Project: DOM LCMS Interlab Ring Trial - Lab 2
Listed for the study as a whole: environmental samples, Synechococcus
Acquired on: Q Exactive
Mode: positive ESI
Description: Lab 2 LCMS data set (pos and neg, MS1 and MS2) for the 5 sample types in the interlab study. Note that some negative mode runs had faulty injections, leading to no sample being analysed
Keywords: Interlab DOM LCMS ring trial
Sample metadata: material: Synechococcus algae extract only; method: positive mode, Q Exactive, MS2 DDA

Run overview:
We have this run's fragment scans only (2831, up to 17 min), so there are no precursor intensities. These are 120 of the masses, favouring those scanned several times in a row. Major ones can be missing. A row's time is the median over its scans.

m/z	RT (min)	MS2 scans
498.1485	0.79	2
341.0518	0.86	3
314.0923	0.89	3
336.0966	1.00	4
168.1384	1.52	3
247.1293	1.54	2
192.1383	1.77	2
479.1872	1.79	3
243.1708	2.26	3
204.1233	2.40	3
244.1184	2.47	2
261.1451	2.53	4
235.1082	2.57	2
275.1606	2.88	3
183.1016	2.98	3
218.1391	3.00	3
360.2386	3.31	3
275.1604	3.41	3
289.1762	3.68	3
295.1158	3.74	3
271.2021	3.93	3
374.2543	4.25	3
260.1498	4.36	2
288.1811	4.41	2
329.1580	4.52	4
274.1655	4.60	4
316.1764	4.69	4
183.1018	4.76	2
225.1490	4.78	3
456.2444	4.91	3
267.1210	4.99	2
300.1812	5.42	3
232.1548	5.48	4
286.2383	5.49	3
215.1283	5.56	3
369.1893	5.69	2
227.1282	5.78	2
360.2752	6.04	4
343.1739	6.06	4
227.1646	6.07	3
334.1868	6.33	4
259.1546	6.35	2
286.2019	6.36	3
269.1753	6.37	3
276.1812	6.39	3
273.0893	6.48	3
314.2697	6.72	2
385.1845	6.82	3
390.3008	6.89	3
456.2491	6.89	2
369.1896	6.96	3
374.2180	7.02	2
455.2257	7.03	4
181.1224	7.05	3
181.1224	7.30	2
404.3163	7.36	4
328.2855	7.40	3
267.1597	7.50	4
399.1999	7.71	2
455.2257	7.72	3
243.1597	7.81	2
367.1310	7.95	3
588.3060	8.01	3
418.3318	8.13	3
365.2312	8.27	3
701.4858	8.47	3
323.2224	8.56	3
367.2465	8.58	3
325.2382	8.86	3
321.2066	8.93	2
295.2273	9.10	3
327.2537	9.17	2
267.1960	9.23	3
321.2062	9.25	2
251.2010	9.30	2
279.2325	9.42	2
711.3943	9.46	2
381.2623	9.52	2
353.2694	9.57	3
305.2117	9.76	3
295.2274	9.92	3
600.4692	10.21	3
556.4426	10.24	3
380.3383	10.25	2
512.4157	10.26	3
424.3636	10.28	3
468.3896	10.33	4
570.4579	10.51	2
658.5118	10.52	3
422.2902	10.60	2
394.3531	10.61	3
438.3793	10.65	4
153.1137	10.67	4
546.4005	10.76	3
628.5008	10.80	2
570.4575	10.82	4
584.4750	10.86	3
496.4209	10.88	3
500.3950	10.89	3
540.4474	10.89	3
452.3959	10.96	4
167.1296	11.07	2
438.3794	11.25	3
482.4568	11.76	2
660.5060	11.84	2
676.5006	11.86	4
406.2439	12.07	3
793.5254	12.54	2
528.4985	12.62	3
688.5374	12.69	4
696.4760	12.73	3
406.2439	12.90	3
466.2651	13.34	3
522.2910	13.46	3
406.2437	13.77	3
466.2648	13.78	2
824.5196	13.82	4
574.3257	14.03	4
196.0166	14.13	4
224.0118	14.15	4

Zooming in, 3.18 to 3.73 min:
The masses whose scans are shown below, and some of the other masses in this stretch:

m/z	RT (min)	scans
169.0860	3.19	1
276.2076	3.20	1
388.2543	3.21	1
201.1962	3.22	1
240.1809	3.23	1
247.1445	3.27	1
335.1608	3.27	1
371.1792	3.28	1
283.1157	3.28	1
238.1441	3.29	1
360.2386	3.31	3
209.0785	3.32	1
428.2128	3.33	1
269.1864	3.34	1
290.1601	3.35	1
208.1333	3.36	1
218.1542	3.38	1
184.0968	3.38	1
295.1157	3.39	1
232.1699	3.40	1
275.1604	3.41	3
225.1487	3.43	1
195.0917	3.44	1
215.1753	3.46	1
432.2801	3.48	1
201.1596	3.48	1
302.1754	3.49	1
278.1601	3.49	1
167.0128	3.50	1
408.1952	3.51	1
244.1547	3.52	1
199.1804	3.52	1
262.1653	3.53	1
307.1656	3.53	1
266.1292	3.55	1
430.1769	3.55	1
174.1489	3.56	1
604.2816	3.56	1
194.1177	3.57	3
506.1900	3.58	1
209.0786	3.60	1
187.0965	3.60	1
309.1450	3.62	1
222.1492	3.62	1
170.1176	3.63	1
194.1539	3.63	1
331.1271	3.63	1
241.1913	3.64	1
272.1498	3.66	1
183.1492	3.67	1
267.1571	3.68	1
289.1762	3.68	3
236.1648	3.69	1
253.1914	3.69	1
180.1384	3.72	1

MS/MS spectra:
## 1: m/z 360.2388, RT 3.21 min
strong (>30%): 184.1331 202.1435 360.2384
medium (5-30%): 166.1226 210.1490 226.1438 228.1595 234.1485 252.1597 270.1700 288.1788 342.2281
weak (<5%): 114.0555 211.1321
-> Ion C18H34NO6+, likely [M+H]+ of C18H33NO6; structure open.
Fragment ions: 114.0555: C5H8NO2+; 166.1226: C10H16NO+; 184.1331: C10H18NO2+; 202.1435: C10H20NO3+; 210.1490: C12H20NO2+; 226.1438: C12H20NO3+; 228.1595: C12H22NO3+; 270.1700: C14H24NO4+ (C4H10O2 lost); 342.2281: C18H32NO5+ (H2O lost); 360.2384: precursor

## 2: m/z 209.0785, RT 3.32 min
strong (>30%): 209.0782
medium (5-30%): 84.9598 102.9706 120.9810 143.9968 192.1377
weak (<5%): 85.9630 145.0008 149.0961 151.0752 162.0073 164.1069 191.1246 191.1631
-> Ion formula probably C9H14NaO4+. May be an in-source fragment.

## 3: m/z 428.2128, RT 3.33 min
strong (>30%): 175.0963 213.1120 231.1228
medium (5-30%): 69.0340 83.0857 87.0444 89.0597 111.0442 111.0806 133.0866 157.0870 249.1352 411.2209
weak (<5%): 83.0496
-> Ion C17H34NO11+, likely [M+NH4]+ of C17H30O11; structure open. Class: Saccharolipids.
Fragment ions: 69.0340: C4H5O+; 83.0857: C6H11+; 87.0444: C4H7O2+; 89.0597: C4H9O2+; 111.0442: C6H7O2+; 111.0806: C7H11O+; 133.0866: C6H13O3+; 157.0870: C8H13O3+; 175.0963: C8H15O4+; 213.1120: C11H17O4+; 231.1228: C11H19O5+

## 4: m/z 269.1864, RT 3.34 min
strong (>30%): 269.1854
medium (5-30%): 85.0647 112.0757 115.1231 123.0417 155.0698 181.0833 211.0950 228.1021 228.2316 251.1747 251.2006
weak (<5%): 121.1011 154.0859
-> Ion formula probably C14H25N2O3+.
Fragment ions: 85.0647: C5H9O+; 112.0757: C6H10NO+; 115.1231: C6H15N2+; 154.0859: C8H12NO2+; 155.0698: C8H11O3+; 251.1747: C14H23N2O2+ (H2O lost); 269.1854: precursor

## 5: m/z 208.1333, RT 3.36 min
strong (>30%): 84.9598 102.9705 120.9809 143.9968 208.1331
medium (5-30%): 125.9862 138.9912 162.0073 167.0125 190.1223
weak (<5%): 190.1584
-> Ion formula probably C12H18NO2+. This spectrum alone may not be enough to confirm it. Some main peaks are unassigned, so the spectrum may be mixed.

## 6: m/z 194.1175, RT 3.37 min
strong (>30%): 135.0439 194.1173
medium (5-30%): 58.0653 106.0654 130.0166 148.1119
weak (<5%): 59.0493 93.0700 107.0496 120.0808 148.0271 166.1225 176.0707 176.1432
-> Ion C11H16NO2+, likely [M+H]+ of C11H15NO2; structure open.
Candidates for C11H15NO2 [M+H]+, with the chance of each: 2-phenyl-2-(propylamino)acetic acid, CCCNC(C(=O)O)c1ccccc1 0.14; 2-phenyl-2-(propan-2-ylamino)acetic acid, CC(C)NC(C(=O)O)c1ccccc1 0.09; none of these 0.77
Fragment ions: 58.0653: C3H8N+; 106.0654: C7H8N+ (C4H8O2 lost); 107.0496: C7H7O+ (C4H9NO lost); 120.0808: C8H10N+ (C3H6O2 lost); 135.0439: C8H7O2+ (C3H9N lost); 148.1119: C10H14N+ (CH2O2 lost); 166.1225: C10H16NO+ (CO lost); 194.1173: precursor

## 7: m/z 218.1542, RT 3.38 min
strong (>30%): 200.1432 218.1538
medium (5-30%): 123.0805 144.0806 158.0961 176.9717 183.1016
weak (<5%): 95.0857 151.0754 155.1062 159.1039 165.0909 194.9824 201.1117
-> Ion formula C14H20NO+; adduct and structure open.
Fragment ions: 95.0857: C7H11+; 144.0806: C10H10N+ (C4H10O lost); 158.0961: C11H12N+ (C3H8O lost); 200.1432: C14H18N+ (H2O lost); 218.1538: precursor

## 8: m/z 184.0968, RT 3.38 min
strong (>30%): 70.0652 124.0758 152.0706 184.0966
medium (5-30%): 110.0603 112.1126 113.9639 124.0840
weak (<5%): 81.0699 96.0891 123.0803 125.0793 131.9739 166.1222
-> Ion C9H14NO3+, likely [M+H]+ of C9H13NO3; structure open.
Fragment ions: 70.0652: C4H8N+; 110.0603: C6H8NO+ (C3H6O2 lost); 112.1126: C7H14N+ (C2O3 lost); 124.0758: C7H10NO+ (C2H4O2 lost); 152.0706: C8H10NO2+ (CH4O lost); 184.0966: precursor

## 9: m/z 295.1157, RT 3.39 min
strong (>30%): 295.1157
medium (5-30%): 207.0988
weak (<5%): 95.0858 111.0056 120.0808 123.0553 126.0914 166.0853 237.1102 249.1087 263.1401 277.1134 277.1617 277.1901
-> By mass alone: 126.0914 C7H12NO+, 123.0553 C6H7N2O+, 120.0808 C8H10N+, 95.0858 C7H11+. Formula: undetermined. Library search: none.

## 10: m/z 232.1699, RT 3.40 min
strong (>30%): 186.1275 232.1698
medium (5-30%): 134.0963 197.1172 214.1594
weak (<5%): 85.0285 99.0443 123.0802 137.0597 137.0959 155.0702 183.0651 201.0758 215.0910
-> Ion formula C15H22NO+; adduct and structure open.
Fragment ions: 134.0963: C9H12N+ (C6H10O lost); 186.1275: C13H16N+ (C2H6O lost); 214.1594: C15H20N+ (H2O lost); 232.1698: precursor

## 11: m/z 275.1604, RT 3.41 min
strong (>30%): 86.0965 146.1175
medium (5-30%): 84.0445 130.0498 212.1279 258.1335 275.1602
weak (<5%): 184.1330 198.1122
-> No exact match. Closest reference: gamma-Glutamylleucine, CC(C)CC(N=C(O)CCC(N)C(=O)O)C(=O)O ([M+H]+ 261.1445), shifted by +14.0157 (+CH2). That gives C12H22N2O5 ([M+H]+). Likely change: one more CH2 (methylated form or homolog).
Fragment ions: 84.0445: C4H6NO+; 86.0965: C5H12N+; 130.0498: C5H8NO3+; 146.1175: C7H16NO2+; 184.1330: C10H18NO2+ (C2H5NO3 lost); 198.1122: C10H16NO3+ (C2H7NO2 lost); 212.1279: C11H18NO3+ (CH5NO2 lost); 258.1335: C12H20NO5+ (NH3 lost); 275.1602: precursor

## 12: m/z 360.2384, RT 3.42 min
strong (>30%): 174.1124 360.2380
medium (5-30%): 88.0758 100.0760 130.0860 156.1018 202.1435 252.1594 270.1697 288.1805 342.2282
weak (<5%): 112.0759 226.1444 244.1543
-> Ion C18H34NO6+, likely [M+H]+ of C18H33NO6; structure open.
Fragment ions: 88.0758: C4H10NO+; 100.0760: C5H10NO+; 112.0759: C6H10NO+; 130.0860: C6H12NO2+; 156.1018: C8H14NO2+; 174.1124: C8H16NO3+; 202.1435: C10H20NO3+; 226.1444: C12H20NO3+; 244.1543: C12H22NO4+; 270.1697: C14H24NO4+ (C4H10O2 lost); 288.1805: C14H26NO5+ (C4H8O lost); 342.2282: C18H32NO5+ (H2O lost); 360.2380: precursor

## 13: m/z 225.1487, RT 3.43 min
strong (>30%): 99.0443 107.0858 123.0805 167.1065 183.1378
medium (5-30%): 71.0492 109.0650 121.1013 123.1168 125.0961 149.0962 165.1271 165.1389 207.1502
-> Ion C13H21O3+, likely [M+H]+ of C13H20O3; structure open.
Fragment ions: 71.0492: C4H7O+; 99.0443: C5H7O2+; 107.0858: C8H11+; 109.0650: C7H9O+; 123.1168: C9H15+; 149.0962: C10H13O+ (C3H8O2 lost); 165.1271: C11H17O+ (C2H4O2 lost); 167.1065: C10H15O2+ (C3H6O lost); 183.1378: C11H19O2+ (C2H2O lost)

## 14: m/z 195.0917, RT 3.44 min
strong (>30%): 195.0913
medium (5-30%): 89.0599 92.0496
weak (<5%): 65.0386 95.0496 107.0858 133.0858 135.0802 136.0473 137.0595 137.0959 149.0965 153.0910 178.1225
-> Ion formula probably C13H11N2+.
Fragment ions: 65.0386: C5H5+; 92.0496: C6H6N+; 195.0913: precursor

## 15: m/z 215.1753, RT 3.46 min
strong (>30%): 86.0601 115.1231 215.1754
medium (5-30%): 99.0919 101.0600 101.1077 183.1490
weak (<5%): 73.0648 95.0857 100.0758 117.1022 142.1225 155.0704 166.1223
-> Ion formula C11H23N2O2+; adduct and structure open.
Fragment ions: 73.0648: C4H9O+; 86.0601: C4H8NO+; 99.0919: C5H11N2+; 100.0758: C5H10NO+; 101.0600: C5H9O2+; 101.1077: C5H13N2+; 115.1231: C6H15N2+; 142.1225: C8H16NO+ (C3H7NO lost); 183.1490: C10H19N2O+ (CH4O lost); 215.1754: precursor

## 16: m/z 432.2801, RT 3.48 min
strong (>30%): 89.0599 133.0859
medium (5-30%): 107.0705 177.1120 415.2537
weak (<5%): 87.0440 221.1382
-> Likely Nonaethylene glycol, OCCOCCOCCOCCOCCOCCOCCOCCOCCO (C18H38O10, [M+NH4]+).
Candidates for C18H38O10 [M+NH4]+, with the chance of each: Nonaethylene glycol, OCCOCCOCCOCCOCCOCCOCCOCCOCCO 0.88; none of these 0.12
Fragment ions: 87.0440: C4H7O2+; 89.0599: C4H9O2+ from *CCOCCO; 107.0705: C4H11O3+ from *OCCOCCO; 133.0859: C6H13O3+ from *CCOCCOCCO; 177.1120: C8H17O4+ from *CCOCCOCCOCCO; 415.2537: C18H39O10+ (NH3 lost)

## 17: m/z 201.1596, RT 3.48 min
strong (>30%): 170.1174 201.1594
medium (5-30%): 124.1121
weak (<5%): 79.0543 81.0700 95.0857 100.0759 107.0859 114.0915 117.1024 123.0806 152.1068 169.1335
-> Ion formula C10H21N2O2+; adduct and structure open.
Fragment ions: 79.0543: C6H7+; 95.0857: C7H11+; 100.0759: C5H10NO+; 107.0859: C8H11+; 117.1024: C5H13N2O+ (C5H8O lost); 124.1121: C8H14N+ (C2H7NO2 lost); 152.1068: C9H14NO+; 169.1335: C9H17N2O+ (CH4O lost); 170.1174: C9H16NO2+ (CH5N lost); 201.1594: precursor

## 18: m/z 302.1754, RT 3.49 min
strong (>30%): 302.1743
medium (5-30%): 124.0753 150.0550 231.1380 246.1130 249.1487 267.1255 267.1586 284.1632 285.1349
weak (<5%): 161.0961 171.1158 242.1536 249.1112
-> Ion C18H24NO3+, likely [M+H]+ of C18H23NO3; structure open.
Fragment ions: 124.0753: C7H10NO+; 150.0550: C8H8NO2+; 161.0961: C11H13O+; 231.1380: C15H19O2+ (C3H5NO lost); 242.1536: C16H20NO+ (C2H4O2 lost); 246.1130: C14H16NO3+ (C4H8 lost); 249.1487: C15H21O3+ (C3H3N lost); 302.1743: precursor

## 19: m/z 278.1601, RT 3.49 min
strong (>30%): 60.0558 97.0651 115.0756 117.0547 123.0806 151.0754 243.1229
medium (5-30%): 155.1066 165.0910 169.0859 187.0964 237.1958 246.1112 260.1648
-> Ion C12H24NO6+, likely [M+NH4]+ of C12H20O6; structure open.
Fragment ions: 97.0651: C6H9O+; 115.0756: C6H11O2+; 117.0547: C5H9O3+; 151.0754: C9H11O2+; 155.1066: C9H15O2+; 165.0910: C10H13O2+; 169.0859: C9H13O3+; 187.0964: C9H15O4+ (C3H9NO2 lost); 243.1229: C12H19O5+ (H2O + NH3 lost)

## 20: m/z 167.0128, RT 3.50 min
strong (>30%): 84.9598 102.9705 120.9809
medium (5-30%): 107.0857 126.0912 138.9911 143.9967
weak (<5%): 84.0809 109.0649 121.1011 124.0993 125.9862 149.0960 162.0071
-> Reads as inorganic or metal-containing ion.

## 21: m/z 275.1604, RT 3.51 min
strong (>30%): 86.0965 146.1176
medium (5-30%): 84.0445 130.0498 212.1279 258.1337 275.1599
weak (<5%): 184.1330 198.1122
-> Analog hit: gamma-Glutamylleucine | CC(C)CC(N=C(O)CCC(N)C(=O)O)C(=O)O | [M+H]+ | delta +14.0157 | +CH2. Formula C12H22N2O5, [M+H]+. Most simply one more CH2 (methylated form or homolog), position undetermined.
Fragment ions: 84.0445: C4H6NO+; 86.0965: C5H12N+; 130.0498: C5H8NO3+; 146.1176: C7H16NO2+; 184.1330: C10H18NO2+ (C2H5NO3 lost); 198.1122: C10H16NO3+ (C2H7NO2 lost); 212.1279: C11H18NO3+ (CH5NO2 lost); 258.1337: C12H20NO5+ (NH3 lost); 275.1599: precursor

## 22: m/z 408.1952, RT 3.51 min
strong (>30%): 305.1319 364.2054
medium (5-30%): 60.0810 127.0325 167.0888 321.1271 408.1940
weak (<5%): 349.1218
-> Ion formula probably C20H30N3O4S+.
Fragment ions: 60.0810: C3H10N+; 127.0325: C5H7N2S+; 167.0888: C10H15S+; 305.1319: C16H21N2O2S+; 321.1271: C16H21N2O3S+ (C4H9NO lost); 364.2054: C19H30N3O2S+ (CO2 lost); 408.1940: precursor

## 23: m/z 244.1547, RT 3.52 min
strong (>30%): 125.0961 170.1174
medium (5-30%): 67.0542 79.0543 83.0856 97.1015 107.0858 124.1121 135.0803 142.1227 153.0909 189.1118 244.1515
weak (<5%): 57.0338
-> Ion formula C12H22NO4+; adduct and structure open.
Fragment ions: 57.0338: C3H5O+; 67.0542: C5H7+; 79.0543: C6H7+; 83.0856: C6H11+; 97.1015: C7H13+; 107.0858: C8H11+; 124.1121: C8H14N+; 135.0803: C9H11O+; 142.1227: C8H16NO+; 153.0909: C9H13O2+ (C3H9NO2 lost); 170.1174: C9H16NO2+ (C3H6O2 lost); 189.1118: C9H17O4+ (C3H5N lost)

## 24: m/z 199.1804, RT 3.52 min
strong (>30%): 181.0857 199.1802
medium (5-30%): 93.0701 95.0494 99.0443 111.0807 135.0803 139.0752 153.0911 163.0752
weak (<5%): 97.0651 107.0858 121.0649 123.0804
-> Ion formula probably C11H23N2O+. This spectrum alone may not be enough to confirm it.

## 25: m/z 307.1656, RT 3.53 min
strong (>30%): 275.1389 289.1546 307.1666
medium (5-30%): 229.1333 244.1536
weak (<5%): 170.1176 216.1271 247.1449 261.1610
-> Ion C16H23N2O4+, likely [M+H]+ of C16H22N2O4; structure open.
Fragment ions: 170.1176: C9H16NO2+; 229.1333: C14H17N2O+ (C2H6O3 lost); 247.1449: C14H19N2O2+ (C2H4O2 lost); 261.1610: C15H21N2O2+ (CH2O2 lost); 275.1389: C15H19N2O3+ (CH4O lost); 289.1546: C16H21N2O3+ (H2O lost); 307.1666: precursor

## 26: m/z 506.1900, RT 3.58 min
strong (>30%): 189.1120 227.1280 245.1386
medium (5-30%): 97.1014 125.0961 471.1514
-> A weak lead: SQMG 9:1;O2, C18H32O13S, [M+NH4]+.
Fragment ions: 97.1014: C7H13+; 189.1120: C9H17O4+; 227.1280: C12H19O4+; 245.1386: C12H21O5+

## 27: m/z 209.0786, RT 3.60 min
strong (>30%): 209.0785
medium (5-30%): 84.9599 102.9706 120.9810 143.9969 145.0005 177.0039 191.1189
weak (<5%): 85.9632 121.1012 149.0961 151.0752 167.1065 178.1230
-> Ion formula C9H14NaO4+; adduct and structure open. This ion alone may not settle the call.

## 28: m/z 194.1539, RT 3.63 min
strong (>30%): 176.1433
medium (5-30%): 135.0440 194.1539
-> Ion C12H20NO+, likely [M+H]+ of C12H19NO; structure open.
Candidates for C12H19NO [M+H]+, with the chance of each: Etafedrine, CCN(C)C(C)C(O)c1ccccc1 0.29; 2-(methylamino)-1-(4-propan-2-ylphenyl)ethanol, CNCC(O)c1ccc(C(C)C)cc1 0.06; 2-(butylamino)-1-phenylethanol, CCCCNCC(O)c1ccccc1 0.03; none of these 0.62
Fragment ions: 176.1433: C12H18N+ (H2O lost); 194.1539: precursor

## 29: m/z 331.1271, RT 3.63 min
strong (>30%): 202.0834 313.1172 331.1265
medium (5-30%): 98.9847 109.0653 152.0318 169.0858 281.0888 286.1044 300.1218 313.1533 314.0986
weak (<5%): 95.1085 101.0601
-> Ion C15H20N2NaO5+, likely [M+Na]+ of C15H20N2O5; structure open.
Candidates for C15H20N2O5 [M+Na]+, with the chance of each: COC(=O)C(Cc1ccccc1)NC(=O)CCC(N)C(=O)O (in silico) 0.10; NC(CCC(=O)NC(CCc1ccccc1)C(=O)O)C(=O)O 0.08; none of these 0.82
Fragment ions: 101.0601: C5H9O2+; 109.0653: C7H9O+; 152.0318: C5H7NNaO3+; 169.0858: C9H13O3+; 202.0834: C10H13NNaO2+; 286.1044: C14H17NNaO4+ (CH3NO lost); 313.1172: C15H18N2NaO4+ (H2O lost); 331.1265: precursor

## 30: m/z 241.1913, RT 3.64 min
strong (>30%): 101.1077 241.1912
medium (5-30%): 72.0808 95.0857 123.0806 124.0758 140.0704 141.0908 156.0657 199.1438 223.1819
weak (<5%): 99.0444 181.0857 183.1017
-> Ion formula C13H25N2O2+; adduct and structure open.
Fragment ions: 72.0808: C4H10N+; 95.0857: C7H11+; 99.0444: C5H7O2+; 101.1077: C5H13N2+; 124.0758: C7H10NO+; 140.0704: C7H10NO2+; 141.0908: C8H13O2+; 199.1438: C10H19N2O2+ (C3H6 lost); 241.1912: precursor

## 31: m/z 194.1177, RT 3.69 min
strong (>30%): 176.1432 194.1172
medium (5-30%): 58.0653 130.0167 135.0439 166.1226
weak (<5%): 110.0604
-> Ion C11H16NO2+, likely [M+H]+ of C11H15NO2; structure open.

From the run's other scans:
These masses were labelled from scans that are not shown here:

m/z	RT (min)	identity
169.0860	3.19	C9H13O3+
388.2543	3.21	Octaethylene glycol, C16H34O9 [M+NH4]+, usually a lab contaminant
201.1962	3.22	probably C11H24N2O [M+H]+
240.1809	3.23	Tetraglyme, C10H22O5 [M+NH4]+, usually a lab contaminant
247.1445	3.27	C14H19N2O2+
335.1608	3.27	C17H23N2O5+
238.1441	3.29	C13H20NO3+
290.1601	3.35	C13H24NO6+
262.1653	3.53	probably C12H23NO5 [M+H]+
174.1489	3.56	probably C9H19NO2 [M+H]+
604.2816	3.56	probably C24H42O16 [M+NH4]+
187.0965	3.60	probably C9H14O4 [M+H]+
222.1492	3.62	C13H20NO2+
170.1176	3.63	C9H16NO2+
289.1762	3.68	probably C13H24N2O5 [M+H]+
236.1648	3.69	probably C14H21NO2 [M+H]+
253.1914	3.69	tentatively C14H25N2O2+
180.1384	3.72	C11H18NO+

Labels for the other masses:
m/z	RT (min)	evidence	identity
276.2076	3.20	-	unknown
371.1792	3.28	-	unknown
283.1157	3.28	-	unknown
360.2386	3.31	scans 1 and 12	probably C18H33NO6 [M+H]+
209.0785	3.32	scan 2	tentatively C9H14NaO4+
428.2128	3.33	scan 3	probably C17H30O11 [M+NH4]+
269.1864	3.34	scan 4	tentatively C14H25N2O3+
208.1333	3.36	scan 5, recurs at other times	tentatively C12H18NO2+ (the spectrum may be mixed) (perhaps background, or a peak's tail)
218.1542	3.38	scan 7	C14H20NO+
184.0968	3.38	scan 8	probably C9H13NO3 [M+H]+
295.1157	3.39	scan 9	unknown
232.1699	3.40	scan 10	C15H22NO+
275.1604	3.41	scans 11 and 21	probably C12H22N2O5 [M+H]+
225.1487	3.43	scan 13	probably C13H20O3 [M+H]+
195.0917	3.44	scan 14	tentatively C13H11N2+
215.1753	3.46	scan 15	C11H23N2O2+
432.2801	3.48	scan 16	likely Nonaethylene glycol, C18H38O10 [M+NH4]+, usually a lab contaminant
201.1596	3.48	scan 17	C10H21N2O2+
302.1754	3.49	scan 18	probably C18H23NO3 [M+H]+
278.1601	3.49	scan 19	probably C12H20O6 [M+NH4]+
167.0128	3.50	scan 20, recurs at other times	probably an inorganic or metal-containing ion (perhaps background, or a peak's tail)
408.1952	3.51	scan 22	tentatively C20H30N3O4S+
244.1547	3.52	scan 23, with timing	probably [M+H-H2O]+ of the molecule that gives 262.1653 (C12H23NO5)
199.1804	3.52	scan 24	tentatively C11H23N2O+
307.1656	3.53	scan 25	probably C16H22N2O4 [M+H]+
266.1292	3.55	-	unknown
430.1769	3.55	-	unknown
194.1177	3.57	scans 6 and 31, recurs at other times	probably C11H15NO2 [M+H]+ (perhaps background, or a peak's tail)
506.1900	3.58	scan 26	tentatively SQMG 9:1;O2, C18H32O13S [M+NH4]+
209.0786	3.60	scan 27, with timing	probably [M+Na]+ of the molecule that gives 187.0965 (C9H14O4)
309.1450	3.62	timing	probably [M+H]+ of the molecule that gives 331.1271 (C15H20N2O5)
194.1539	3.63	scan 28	probably C12H19NO [M+H]+
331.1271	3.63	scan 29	probably C15H20N2O5 [M+Na]+
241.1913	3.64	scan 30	C13H25N2O2+
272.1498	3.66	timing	probably [M+H-NH3]+ of the molecule that gives 289.1762 (C13H24N2O5)
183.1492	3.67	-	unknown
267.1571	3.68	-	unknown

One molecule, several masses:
- At 3.53 min, 2 masses probably come from one molecule, C12H23NO5: 262.1653 [M+H]+ and 244.1547 [M+H-H2O]+.
- At 3.60 min, 2 masses probably come from one molecule, C9H14O4: 187.0965 [M+H]+ and 209.0786 [M+Na]+.
- At 3.63 min, 2 masses probably come from one molecule, C15H20N2O5: 331.1271 [M+Na]+ and 309.1450 [M+H]+.
- At 3.68 min, 2 masses probably come from one molecule, C13H24N2O5: 289.1762 [M+H]+ and 272.1498 [M+H-NH3]+.